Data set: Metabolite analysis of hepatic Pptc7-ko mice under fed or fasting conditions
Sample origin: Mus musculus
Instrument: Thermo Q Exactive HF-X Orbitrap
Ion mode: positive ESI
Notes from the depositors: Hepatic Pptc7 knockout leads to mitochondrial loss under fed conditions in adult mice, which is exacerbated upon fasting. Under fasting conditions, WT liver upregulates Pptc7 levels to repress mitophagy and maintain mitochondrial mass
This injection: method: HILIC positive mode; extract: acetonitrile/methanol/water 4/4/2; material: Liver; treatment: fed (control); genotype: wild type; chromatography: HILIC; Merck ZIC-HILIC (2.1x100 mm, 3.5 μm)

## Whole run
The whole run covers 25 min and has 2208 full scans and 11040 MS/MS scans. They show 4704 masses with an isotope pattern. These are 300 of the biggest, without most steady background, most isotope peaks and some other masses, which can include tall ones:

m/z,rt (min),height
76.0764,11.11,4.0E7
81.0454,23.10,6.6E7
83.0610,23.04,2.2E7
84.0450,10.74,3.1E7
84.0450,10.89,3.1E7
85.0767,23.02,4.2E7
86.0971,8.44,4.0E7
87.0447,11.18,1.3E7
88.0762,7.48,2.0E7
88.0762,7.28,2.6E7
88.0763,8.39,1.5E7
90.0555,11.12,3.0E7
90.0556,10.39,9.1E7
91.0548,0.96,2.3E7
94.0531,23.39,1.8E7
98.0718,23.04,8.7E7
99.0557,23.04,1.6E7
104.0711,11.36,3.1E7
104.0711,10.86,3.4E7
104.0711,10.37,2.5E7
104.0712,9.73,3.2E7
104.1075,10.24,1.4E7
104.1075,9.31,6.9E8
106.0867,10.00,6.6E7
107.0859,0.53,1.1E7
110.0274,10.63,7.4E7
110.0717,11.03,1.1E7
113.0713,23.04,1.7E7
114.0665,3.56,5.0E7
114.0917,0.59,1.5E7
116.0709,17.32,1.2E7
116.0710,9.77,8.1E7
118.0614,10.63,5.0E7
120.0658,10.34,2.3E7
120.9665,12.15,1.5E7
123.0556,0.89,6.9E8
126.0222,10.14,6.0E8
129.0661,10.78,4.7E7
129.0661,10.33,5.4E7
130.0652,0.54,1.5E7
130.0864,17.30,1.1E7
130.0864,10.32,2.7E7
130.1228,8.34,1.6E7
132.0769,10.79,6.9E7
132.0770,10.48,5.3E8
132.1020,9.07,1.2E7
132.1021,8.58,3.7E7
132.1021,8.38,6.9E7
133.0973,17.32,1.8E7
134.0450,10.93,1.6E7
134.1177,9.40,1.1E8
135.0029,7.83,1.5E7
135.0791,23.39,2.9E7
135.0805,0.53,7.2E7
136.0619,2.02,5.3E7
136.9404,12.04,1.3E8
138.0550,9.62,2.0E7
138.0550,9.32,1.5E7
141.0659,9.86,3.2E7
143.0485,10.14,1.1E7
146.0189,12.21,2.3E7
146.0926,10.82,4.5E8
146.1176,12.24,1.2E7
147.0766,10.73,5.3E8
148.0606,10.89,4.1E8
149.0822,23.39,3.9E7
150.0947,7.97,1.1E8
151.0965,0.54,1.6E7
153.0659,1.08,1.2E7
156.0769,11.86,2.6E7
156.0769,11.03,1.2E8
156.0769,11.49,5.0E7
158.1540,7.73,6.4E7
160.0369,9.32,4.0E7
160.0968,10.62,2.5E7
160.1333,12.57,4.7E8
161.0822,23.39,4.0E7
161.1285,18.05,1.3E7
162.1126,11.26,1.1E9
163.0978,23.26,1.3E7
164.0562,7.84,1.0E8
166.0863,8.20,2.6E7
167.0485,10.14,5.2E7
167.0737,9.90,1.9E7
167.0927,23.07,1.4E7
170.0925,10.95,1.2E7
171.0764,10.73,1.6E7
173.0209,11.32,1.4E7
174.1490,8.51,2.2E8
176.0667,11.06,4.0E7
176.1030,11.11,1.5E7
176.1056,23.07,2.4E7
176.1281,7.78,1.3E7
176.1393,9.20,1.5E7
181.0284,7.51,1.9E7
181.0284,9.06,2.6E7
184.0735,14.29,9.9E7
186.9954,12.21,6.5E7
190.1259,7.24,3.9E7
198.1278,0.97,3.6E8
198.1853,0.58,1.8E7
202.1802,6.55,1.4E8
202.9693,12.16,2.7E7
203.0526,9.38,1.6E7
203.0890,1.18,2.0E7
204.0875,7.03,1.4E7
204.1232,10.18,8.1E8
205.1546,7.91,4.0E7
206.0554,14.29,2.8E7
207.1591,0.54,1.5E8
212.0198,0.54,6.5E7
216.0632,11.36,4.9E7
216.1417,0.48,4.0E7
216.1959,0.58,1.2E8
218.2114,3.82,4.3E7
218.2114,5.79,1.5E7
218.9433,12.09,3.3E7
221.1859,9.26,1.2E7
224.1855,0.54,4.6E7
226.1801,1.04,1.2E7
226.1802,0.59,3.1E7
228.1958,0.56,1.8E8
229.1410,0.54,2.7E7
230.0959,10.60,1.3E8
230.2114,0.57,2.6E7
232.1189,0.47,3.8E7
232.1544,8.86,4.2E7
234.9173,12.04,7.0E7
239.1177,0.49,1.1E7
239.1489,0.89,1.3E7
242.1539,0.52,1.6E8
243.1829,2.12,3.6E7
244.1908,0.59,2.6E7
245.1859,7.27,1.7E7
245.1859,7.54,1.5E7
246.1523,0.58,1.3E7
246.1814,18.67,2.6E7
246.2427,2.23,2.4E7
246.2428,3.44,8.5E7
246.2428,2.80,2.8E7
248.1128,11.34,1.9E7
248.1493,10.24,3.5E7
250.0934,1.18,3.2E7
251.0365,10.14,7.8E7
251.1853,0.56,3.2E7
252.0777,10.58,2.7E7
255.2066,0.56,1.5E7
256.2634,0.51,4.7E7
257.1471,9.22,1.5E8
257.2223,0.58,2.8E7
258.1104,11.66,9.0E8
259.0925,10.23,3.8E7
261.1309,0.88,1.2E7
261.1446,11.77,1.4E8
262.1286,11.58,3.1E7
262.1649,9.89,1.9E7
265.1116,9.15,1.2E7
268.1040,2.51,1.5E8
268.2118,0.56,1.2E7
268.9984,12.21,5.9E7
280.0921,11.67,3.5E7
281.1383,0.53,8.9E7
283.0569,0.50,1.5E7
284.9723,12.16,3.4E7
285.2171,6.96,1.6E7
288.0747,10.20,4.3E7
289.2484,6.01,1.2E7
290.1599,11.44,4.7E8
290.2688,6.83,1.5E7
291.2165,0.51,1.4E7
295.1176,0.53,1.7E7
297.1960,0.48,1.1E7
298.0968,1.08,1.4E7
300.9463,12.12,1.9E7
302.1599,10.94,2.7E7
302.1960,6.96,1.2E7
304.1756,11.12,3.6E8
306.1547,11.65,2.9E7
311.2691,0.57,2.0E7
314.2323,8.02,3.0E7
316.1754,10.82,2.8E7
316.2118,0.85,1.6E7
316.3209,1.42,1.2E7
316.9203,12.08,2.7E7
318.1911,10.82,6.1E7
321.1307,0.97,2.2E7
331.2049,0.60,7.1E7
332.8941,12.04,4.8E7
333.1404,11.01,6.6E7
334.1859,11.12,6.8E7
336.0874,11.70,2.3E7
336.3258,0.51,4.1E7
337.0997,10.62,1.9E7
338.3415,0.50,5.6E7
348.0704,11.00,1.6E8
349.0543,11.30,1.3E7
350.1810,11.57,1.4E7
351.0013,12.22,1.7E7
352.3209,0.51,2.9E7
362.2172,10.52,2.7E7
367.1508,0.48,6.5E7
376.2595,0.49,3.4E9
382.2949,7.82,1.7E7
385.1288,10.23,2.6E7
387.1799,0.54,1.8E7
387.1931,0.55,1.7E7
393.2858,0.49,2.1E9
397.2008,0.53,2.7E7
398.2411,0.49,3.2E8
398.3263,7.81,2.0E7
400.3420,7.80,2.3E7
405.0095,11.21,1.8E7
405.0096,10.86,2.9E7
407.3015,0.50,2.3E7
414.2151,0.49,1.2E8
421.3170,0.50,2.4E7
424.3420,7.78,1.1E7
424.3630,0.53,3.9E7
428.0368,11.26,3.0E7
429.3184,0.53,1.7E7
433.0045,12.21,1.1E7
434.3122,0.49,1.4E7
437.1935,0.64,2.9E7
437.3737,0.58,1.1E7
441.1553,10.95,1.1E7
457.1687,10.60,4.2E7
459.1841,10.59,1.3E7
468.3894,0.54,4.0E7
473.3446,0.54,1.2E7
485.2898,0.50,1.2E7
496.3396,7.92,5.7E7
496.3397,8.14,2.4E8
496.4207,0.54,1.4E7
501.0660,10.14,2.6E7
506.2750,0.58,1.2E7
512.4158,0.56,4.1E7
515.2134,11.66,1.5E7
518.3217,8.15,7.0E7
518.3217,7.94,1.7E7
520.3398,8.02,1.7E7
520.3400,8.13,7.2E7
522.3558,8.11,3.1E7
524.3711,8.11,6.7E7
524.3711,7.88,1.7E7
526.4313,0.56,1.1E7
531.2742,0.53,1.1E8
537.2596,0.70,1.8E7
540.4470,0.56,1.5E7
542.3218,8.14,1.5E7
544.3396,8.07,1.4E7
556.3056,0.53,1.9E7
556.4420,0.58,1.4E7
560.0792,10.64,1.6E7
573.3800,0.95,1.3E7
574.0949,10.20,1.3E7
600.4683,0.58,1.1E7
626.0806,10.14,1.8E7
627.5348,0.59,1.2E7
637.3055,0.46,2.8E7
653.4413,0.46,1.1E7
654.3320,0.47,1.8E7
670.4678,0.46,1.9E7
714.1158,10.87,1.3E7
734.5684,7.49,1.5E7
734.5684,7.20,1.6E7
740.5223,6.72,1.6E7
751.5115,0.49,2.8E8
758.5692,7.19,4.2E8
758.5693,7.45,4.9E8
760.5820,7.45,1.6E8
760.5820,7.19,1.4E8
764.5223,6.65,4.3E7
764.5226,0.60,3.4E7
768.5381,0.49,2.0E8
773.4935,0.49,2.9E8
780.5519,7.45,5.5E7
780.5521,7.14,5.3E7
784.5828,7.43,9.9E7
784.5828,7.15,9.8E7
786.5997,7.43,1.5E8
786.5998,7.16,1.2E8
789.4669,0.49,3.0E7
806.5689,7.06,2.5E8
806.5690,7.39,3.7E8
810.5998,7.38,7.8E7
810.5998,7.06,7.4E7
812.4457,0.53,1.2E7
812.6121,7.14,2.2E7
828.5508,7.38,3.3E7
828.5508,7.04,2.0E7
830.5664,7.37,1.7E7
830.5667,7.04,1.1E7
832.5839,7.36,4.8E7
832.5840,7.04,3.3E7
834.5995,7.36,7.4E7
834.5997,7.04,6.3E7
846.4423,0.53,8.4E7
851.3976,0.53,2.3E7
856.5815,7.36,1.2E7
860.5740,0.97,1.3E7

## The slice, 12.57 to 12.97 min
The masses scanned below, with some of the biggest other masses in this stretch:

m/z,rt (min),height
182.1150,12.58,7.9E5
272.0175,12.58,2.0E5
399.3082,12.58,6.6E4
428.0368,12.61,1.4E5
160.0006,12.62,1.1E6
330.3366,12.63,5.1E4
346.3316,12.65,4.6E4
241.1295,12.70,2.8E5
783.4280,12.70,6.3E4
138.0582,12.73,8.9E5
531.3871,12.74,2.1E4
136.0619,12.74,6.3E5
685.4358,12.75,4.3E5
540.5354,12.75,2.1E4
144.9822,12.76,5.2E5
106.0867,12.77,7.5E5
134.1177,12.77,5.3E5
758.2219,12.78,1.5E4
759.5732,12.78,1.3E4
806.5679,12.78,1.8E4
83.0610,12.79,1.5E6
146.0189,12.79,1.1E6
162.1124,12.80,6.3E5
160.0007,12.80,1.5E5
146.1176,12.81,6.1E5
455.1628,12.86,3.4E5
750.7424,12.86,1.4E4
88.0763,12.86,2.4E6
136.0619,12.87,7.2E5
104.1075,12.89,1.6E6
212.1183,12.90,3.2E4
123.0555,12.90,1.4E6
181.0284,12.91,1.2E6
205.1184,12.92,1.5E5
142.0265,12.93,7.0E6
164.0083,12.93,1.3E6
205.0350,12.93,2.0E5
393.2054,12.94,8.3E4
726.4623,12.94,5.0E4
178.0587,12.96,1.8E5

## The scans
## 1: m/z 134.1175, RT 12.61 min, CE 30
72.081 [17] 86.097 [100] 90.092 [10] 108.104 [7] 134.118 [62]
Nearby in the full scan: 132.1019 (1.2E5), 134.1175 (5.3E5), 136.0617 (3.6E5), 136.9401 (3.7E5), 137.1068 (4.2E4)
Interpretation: Ion C6H16NO2+, likely [M+H]+ of C6H15NO2; structure open.
Annotated peaks:
- 134.118 C6H16NO2+ precursor
- 90.092 C4H12NO+
- 86.097 C5H12N+
- 72.081 C4H10N+

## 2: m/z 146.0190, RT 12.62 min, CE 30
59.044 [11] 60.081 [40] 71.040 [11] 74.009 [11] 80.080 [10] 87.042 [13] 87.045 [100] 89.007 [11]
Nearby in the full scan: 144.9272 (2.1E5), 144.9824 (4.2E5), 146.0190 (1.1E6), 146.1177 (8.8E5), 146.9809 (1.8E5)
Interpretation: Unassigned.

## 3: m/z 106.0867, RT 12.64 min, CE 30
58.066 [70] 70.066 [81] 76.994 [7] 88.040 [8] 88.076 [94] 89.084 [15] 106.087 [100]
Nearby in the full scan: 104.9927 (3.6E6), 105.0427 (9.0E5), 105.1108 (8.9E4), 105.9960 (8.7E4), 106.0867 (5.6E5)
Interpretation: Tentatively Diethanolamine, OCCNCCO (C4H11NO2, [M+H]+).
Possible structures for C4H11NO2 [M+H]+ (probability):
- Diethanolamine, OCCNCCO 63%
- other 37%
Annotated peaks:
- 106.087 C4H12NO2+ precursor
- 88.076 C4H10NO+
- 70.066 C4H8N+
- 58.066 C3H8N+

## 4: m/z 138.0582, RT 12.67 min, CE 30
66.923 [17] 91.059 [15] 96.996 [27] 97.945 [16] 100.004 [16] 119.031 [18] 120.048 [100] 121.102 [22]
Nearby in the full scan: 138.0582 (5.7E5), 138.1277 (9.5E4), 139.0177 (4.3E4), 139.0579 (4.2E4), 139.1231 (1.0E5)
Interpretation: Mass differences fit H2O to 120.048. Ranked ion formulas (unconfirmed): C4H12NO2S+, score 0.17.

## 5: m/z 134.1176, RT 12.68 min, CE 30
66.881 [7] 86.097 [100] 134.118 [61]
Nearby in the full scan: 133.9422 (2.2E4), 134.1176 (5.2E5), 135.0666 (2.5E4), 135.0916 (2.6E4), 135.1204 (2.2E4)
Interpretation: Ion formula C6H16NO2+; adduct and structure open. This scan alone may not settle the call.
Annotated peaks:
- 134.118 C6H16NO2+ precursor
- 86.097 C5H12N+

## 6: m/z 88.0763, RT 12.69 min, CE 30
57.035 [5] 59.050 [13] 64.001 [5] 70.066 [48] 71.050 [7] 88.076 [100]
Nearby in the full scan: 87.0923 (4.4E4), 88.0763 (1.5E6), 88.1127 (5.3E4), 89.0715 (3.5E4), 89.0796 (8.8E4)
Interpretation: Mass differences fit NH3 to 71.050, H2O to 70.066. Small ions: 71.050 C4H7O+, 70.066 C4H8N+, 59.050 C3H7O+. Often a marker: 70.066 (proline immonium); isomers are possible.

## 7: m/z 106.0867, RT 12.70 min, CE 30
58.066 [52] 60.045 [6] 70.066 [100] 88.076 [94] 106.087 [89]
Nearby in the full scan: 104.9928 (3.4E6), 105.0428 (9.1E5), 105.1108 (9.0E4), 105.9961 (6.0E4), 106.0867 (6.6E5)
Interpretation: [M+H]+ of C4H11NO2, probably Diethanolamine, OCCNCCO.
Possible structures for C4H11NO2 [M+H]+ (probability):
- Diethanolamine, OCCNCCO 71%
- other 29%
Annotated peaks:
- 106.087 C4H12NO2+ precursor
- 88.076 C4H10NO+
- 70.066 C4H8N+
- 60.045 C2H6NO+
- 58.066 C3H8N+

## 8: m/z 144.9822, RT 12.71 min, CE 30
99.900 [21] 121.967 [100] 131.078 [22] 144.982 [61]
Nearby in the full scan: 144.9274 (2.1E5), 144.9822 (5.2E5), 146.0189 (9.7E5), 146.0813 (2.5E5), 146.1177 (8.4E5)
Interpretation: Likely inorganic or metal-containing ion. This scan alone may not settle the call.

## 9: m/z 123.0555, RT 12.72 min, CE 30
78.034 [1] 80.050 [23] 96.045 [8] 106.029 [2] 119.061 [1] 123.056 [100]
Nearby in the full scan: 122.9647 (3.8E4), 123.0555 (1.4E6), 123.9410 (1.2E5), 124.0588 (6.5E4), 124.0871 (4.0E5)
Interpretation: C6H6N2O, seen as [M+H]+. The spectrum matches Nicotinamide, NC(=O)c1cccnc1 (MSI level 2).
Annotated peaks:
- 123.056 C6H7N2O+ precursor
- 106.029 C6H4NO+
- 96.045 C5H6NO+
- 80.050 C5H6N+
- 78.034 C5H4N+

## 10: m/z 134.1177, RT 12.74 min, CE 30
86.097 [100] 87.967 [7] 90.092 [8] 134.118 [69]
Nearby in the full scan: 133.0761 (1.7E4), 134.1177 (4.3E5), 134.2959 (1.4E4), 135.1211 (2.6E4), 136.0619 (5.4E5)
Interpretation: Ion formula C6H16NO2+; adduct and structure open.
Annotated peaks:
- 134.118 C6H16NO2+ precursor
- 90.092 C4H12NO+
- 86.097 C5H12N+

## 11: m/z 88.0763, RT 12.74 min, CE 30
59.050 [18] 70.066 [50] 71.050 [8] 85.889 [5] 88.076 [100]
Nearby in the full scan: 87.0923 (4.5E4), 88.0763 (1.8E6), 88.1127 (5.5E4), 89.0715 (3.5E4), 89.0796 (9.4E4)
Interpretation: Ion C4H10NO+, likely [M+H]+ of C4H9NO; structure open.
Possible structures for C4H9NO [M+H]+ (probability):
- 3-aminobut-3-en-2-ol, C=C(N)C(C)O 12%
- 1-aminobut-3-en-1-ol, C=CCC(N)O 4%
- 2-methylazetidin-2-ol, CC1(O)CCN1 4%
- other 80%
Annotated peaks:
- 88.076 C4H10NO+ precursor
- 71.050 C4H7O+
- 70.066 C4H8N+
- 59.050 C3H7O+

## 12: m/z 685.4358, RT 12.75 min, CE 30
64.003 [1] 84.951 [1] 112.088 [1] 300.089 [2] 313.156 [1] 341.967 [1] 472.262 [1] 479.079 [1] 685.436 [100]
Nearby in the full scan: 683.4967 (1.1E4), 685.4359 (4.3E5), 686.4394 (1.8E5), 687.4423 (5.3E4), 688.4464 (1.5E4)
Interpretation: Ion formula C42H63NaO4P+; adduct and structure open. Another ion of the same compound would help confirm this.

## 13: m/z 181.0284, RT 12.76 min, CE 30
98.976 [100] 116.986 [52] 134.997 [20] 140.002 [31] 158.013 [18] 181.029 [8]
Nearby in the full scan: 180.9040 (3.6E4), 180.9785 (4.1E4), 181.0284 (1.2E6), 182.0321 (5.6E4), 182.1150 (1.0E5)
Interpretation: Probably not a sample metabolite as such: calcium adduct ion, CaC6H9N2O2+.

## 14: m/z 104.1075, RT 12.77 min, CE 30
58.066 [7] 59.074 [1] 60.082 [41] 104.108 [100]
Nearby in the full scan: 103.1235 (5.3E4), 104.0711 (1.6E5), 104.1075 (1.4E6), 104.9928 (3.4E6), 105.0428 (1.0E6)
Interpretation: [M]+ of C5H14NO: Choline, C[N+](C)(C)CCO.
Possible structures for C5H14NO [M]+ (probability):
- Choline, C[N+](C)(C)CCO 93%
- other 7%
Annotated peaks:
- 104.108 C5H14NO+ precursor
- 60.082 C3H10N+ protonated trimethylamine
- 58.066 C3H8N+ dimethyliminium

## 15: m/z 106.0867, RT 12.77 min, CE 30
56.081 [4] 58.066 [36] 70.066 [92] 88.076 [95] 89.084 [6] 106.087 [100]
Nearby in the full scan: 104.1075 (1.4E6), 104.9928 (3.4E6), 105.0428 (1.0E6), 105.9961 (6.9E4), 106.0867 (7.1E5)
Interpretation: [M+H]+ of C4H11NO2, probably Diethanolamine, OCCNCCO.
Possible structures for C4H11NO2 [M+H]+ (probability):
- Diethanolamine, OCCNCCO 71%
- other 29%
Annotated peaks:
- 106.087 C4H12NO2+ precursor
- 88.076 C4H10NO+
- 70.066 C4H8N+
- 58.066 C3H8N+

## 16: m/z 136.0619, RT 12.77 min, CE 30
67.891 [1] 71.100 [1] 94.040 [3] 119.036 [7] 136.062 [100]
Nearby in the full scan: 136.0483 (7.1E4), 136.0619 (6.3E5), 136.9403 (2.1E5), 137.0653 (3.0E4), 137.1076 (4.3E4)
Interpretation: Ion formula C5H6N5+; adduct and structure open.
Annotated peaks:
- 136.062 C5H6N5+ precursor
- 119.036 C5H3N4+
- 94.040 C4H4N3+

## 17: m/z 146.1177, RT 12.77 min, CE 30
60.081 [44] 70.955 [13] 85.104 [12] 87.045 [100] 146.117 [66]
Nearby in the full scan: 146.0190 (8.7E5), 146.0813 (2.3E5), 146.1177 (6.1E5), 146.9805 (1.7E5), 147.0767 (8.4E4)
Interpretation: Ion formula C7H16NO2+; adduct and structure open.
Annotated peaks:
- 146.117 C7H16NO2+ precursor
- 87.045 C4H7O2+
- 60.081 C3H10N+

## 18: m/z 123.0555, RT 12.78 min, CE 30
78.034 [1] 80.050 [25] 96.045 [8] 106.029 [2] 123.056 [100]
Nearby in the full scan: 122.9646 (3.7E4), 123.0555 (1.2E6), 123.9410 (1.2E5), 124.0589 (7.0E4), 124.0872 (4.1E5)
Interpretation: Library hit: Nicotinamide; C6H6N2O; [M+H]+; NC(=O)c1cccnc1.
Annotated peaks:
- 123.056 C6H7N2O+ precursor
- 106.029 C6H4NO+
- 96.045 C5H6NO+
- 80.050 C5H6N+
- 78.034 C5H4N+

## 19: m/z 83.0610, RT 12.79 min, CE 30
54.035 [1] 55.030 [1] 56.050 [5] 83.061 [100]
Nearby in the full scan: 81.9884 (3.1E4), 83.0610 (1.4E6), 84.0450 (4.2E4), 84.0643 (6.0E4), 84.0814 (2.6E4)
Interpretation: Ion formula probably C4H7N2+.
Possible structures for C4H6N2 [M+H]+ (probability):
- Fomepizole, Cc1cn[nH]c1 32%
- 4-methylimidazole, Cc1cnc[nH]1 12%
- 1-Methylimidazole, Cn1ccnc1 4%
- 2-Methylimidazole, Cc1ncc[nH]1 4%
- other 48%
Annotated peaks:
- 83.061 C4H7N2+ precursor
- 56.050 C3H6N+
- 55.030 C2H3N2+
- 54.035 C3H4N+

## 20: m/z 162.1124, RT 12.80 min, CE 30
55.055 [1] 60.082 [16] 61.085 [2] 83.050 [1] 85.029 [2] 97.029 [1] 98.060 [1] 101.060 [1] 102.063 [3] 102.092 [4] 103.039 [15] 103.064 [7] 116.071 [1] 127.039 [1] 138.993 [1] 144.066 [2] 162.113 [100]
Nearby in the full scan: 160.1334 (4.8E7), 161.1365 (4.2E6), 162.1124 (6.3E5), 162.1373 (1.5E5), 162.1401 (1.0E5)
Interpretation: Ion formula C7H16NO3+; adduct and structure open.
Annotated peaks:
- 162.113 C7H16NO3+ precursor
- 103.039 C4H7O3+
- 102.092 C5H12NO+
- 101.060 C5H9O2+
- 98.060 C5H8NO+
- 85.029 C4H5O2+
- 60.082 C3H10N+
- 55.055 C4H7+

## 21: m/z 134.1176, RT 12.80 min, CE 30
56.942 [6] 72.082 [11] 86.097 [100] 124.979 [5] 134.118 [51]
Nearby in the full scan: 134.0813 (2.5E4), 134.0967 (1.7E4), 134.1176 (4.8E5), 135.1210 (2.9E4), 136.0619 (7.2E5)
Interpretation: Ion formula C6H16NO2+; adduct and structure open.
Annotated peaks:
- 134.118 C6H16NO2+ precursor
- 86.097 C5H12N+
- 72.082 C4H10N+

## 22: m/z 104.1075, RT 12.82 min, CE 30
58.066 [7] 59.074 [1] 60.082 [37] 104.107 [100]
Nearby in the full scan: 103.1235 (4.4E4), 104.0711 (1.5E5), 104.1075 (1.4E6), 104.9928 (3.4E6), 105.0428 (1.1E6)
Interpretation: [M]+ of C5H14NO: Choline, C[N+](C)(C)CCO.
Possible structures for C5H14NO [M]+ (probability):
- Choline, C[N+](C)(C)CCO 93%
- other 7%
Annotated peaks:
- 104.107 C5H14NO+ precursor
- 60.082 C3H10N+ protonated trimethylamine
- 58.066 C3H8N+ dimethyliminium

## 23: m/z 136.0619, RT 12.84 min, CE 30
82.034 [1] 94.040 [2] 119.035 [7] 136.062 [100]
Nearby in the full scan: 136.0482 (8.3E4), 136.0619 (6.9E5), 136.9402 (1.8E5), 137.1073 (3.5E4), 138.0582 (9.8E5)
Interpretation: Ion formula C5H6N5+; adduct and structure open.
Annotated peaks:
- 136.062 C5H6N5+ precursor
- 119.035 C5H3N4+
- 94.040 C4H4N3+

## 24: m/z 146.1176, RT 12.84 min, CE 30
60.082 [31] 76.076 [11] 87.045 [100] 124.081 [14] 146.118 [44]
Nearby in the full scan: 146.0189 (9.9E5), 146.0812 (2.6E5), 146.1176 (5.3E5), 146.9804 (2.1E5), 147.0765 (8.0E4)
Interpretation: Ion formula C7H16NO2+; adduct and structure open.
Annotated peaks:
- 146.118 C7H16NO2+ precursor
- 87.045 C4H7O2+
- 76.076 C3H10NO+
- 60.082 C3H10N+

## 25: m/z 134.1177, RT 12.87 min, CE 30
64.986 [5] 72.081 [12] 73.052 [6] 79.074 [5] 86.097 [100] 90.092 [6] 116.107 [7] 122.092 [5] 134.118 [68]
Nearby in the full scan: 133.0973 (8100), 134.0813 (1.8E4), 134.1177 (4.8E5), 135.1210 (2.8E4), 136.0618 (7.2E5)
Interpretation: Ion C6H16NO2+, likely [M+H]+ of C6H15NO2; structure open.
Annotated peaks:
- 134.118 C6H16NO2+ precursor
- 116.107 C6H14NO+
- 90.092 C4H12NO+
- 86.097 C5H12N+
- 72.081 C4H10N+

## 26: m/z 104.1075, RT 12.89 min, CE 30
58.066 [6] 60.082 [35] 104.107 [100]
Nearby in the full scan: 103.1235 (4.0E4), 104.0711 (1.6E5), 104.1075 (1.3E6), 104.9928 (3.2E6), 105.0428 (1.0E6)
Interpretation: [M]+ of C5H14NO: Choline, C[N+](C)(C)CCO.
Possible structures for C5H14NO [M]+ (probability):
- Choline, C[N+](C)(C)CCO 93%
- other 7%
Annotated peaks:
- 104.107 C5H14NO+ precursor
- 60.082 C3H10N+ protonated trimethylamine
- 58.066 C3H8N+ dimethyliminium

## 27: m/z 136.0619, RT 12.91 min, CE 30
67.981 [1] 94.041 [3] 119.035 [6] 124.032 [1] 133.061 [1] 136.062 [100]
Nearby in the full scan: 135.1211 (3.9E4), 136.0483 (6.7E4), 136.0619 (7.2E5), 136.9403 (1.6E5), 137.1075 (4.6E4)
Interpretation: Ion formula C5H6N5+; adduct and structure open. Likely class: Imidazopyrimidines.
Annotated peaks:
- 136.062 C5H6N5+ precursor
- 119.035 C5H3N4+
- 94.041 C4H4N3+

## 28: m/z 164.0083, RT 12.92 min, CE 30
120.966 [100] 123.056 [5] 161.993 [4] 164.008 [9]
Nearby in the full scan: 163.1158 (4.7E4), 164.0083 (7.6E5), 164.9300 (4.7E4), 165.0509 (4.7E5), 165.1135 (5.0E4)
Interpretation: [M+Na]+ of C2H8NO4P: Ethanolamine phosphate, NCCOP(=O)(O)O.
Possible structures for C2H8NO4P [M+Na]+ (probability):
- Ethanolamine phosphate, NCCOP(=O)(O)O 94%
- other 6%
Annotated peaks:
- 164.008 C2H8NNaO4P+ precursor
- 120.966 H3NaO4P+

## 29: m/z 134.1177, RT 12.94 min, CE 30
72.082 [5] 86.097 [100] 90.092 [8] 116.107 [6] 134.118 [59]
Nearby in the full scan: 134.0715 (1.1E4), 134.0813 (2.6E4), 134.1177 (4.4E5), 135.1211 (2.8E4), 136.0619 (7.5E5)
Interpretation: Ion formula C6H16NO2+; adduct and structure open.
Annotated peaks:
- 134.118 C6H16NO2+ precursor
- 116.107 C6H14NO+
- 90.092 C4H12NO+
- 86.097 C5H12N+
- 72.082 C4H10N+

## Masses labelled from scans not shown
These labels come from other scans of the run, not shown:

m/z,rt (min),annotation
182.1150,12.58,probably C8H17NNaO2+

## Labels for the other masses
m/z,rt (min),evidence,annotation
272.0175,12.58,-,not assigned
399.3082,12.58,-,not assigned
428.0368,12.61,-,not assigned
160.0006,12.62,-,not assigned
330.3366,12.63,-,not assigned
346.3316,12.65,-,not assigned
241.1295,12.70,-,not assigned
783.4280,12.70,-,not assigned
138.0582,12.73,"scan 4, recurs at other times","not assigned (perhaps background, or a peak's tail)"
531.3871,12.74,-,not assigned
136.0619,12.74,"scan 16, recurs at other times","C5H6N5+ (perhaps background, or a peak's tail)"
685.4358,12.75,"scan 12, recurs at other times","probably C42H63NaO4P+ (perhaps background, or a peak's tail)"
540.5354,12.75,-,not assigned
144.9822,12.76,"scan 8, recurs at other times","probably an inorganic or metal-containing ion (perhaps background, or a peak's tail)"
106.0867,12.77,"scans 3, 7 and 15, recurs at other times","likely Diethanolamine, C4H11NO2 [M+H]+, usually a lab contaminant (perhaps background, or a peak's tail)"
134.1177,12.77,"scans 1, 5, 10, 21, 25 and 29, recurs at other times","probably C6H15NO2 [M+H]+ (perhaps background, or a peak's tail)"
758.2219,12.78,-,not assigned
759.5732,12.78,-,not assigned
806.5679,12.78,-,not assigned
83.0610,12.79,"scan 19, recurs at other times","tentatively C4H7N2+ (perhaps background, or a peak's tail)"
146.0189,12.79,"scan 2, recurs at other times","not assigned (perhaps background, or a peak's tail)"
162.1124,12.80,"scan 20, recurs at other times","C7H16NO3+ (perhaps background, or a peak's tail)"
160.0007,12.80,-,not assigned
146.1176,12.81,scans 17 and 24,C7H16NO2+
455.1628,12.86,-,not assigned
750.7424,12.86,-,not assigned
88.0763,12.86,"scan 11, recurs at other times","probably C4H9NO [M+H]+ (perhaps background, or a peak's tail)"
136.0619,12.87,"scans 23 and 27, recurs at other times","C5H6N5+ (perhaps background, or a peak's tail)"
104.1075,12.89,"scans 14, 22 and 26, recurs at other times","Choline, C5H14NO [M]+ (perhaps background, or a peak's tail)"
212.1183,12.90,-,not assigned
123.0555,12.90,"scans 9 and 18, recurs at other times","putatively Nicotinamide, C6H6N2O [M+H]+ (perhaps background, or a peak's tail)"
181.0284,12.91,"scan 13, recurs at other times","probably a calcium adduct ion (perhaps background, or a peak's tail)"
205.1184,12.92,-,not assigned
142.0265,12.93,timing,probably [M+H]+ of the molecule that gives 164.0083 (Ethanolamine phosphate)
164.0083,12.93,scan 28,"Ethanolamine phosphate, C2H8NO4P [M+Na]+"
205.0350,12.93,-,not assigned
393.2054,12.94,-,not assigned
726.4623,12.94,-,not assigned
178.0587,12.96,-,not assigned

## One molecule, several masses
- At 12.93 min, 2 masses probably come from one molecule, Ethanolamine phosphate (C2H8NO4P): 164.0083 [M+Na]+ and 142.0265 [M+H]+.